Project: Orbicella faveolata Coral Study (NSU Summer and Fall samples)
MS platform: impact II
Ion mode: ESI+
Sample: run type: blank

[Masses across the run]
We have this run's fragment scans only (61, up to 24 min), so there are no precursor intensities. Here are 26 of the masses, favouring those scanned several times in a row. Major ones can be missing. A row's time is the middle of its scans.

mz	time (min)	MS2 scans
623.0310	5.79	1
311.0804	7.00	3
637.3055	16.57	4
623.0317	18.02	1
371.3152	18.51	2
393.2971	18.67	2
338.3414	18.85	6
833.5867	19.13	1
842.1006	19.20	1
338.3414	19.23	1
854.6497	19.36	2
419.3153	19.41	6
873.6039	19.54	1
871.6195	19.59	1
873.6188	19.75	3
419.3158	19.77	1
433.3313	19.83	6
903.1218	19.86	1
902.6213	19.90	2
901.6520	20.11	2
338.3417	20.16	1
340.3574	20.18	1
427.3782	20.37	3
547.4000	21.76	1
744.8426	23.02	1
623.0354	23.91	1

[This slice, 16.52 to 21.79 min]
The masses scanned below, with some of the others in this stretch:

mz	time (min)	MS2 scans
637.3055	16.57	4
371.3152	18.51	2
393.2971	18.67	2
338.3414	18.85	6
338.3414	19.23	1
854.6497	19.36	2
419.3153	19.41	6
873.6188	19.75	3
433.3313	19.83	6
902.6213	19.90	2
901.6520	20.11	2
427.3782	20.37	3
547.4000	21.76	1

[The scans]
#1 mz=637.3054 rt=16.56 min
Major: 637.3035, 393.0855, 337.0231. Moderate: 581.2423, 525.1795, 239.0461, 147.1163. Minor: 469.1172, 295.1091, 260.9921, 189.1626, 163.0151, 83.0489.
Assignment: Tentatively CC(C)(C)c1ccc(OP2(=O)OCC3(CO2)COP(=O)(Oc2ccc(C(C)(C)C)cc2C(C)(C)C)OC3)c(C(C)(C)C)c1 (C33H50O8P2, [M+H]+). Confidence 0.63.
Peak formulas, by exact mass: 83.0489 C5H7O+; 147.1163 C11H15+; 163.0151 C5H8O4P+; 189.1626 C14H21+; 239.0461 C11H12O4P+; 295.1091 C15H20O4P+; 337.0231 C11H15O8P2+; 393.0855 C15H23O8P2+; 469.1172 C21H27O8P2+; 525.1795 C25H35O8P2+; 581.2423 C29H43O8P2+ (C4H8 lost); 637.3035 C33H51O8P2+ (precursor)
Structure candidates for C33H50O8P2 [M+H]+, most likely first: CC(C)(C)c1ccc(OP2(=O)OCC3(CO2)COP(=O)(Oc2ccc(C(C)(C)C)cc2C(C)(C)C)OC3)c(C(C)(C)C)c1 0.63; something else 0.37

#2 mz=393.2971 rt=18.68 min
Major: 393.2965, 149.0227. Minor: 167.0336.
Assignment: Ion formula probably C22H42NaO4+. Another ion of the same compound would help confirm this.

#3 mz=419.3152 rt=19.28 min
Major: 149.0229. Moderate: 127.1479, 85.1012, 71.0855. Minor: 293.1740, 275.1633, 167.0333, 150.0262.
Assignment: [M+H]+ of C26H42O4; probably Diisononyl phthalate, CC(C)CCCCCCOC(=O)c1ccccc1C(=O)OCCCCCCC(C)C or a near isomer. Confidence 0.75. Likely class: Benzene and substituted derivatives.
Peak formulas, by exact mass: 71.0855 C5H11+; 85.1012 C6H13+; 127.1479 C9H19+; 149.0229 C8H5O3+; 167.0333 C8H7O4+; 293.1740 C17H25O4+

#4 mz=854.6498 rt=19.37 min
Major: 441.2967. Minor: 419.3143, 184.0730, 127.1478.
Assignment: Ion formula C52H88NO8+; adduct and structure open. Another ion of the same compound would help confirm this.

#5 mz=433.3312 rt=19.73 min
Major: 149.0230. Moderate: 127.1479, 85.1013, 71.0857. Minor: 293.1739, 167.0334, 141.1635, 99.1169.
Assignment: Likely formula C27H44O4 ([M+H]+, ion C27H45O4+). Confidence 0.98. Likely class: Benzene and substituted derivatives.
Peak formulas, by exact mass: 71.0857 C5H11+; 85.1013 C6H13+; 127.1479 C9H19+; 141.1635 C10H21+; 149.0230 C8H5O3+; 167.0334 C8H7O4+; 293.1739 C17H25O4+

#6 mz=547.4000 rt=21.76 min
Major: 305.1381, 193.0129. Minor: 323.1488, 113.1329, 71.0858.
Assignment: Likely formula C33H54O6 ([M+H]+, ion C33H55O6+). Confidence 0.99. Likely class: Benzene and substituted derivatives.
Peak formulas, by exact mass: 71.0858 C5H11+; 113.1329 C8H17+; 193.0129 C9H5O5+; 305.1381 C17H21O5+; 323.1488 C17H23O6+

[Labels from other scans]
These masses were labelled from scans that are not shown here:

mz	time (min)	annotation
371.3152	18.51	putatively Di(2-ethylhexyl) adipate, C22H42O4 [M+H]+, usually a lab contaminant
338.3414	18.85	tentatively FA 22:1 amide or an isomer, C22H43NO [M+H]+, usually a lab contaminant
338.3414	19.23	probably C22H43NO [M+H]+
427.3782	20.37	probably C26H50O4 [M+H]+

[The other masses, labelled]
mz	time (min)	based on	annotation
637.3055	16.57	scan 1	tentatively CC(C)(C)c1ccc(OP2(=O)OCC3(CO2)COP(=O)(Oc2ccc(C(C)(C)C)cc2C(C)(C)C)OC3)c(C(C)(C)C)c1, C33H50O8P2 [M+H]+, usually a lab contaminant
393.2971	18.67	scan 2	tentatively C22H42NaO4+
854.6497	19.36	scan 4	probably C52H88NO8+
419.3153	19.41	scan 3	likely Diisononyl phthalate or an isomer, C26H42O4 [M+H]+, usually a lab contaminant
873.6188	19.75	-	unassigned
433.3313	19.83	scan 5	probably C27H44O4 [M+H]+
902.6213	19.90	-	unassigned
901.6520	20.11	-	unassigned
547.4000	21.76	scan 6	probably C33H54O6 [M+H]+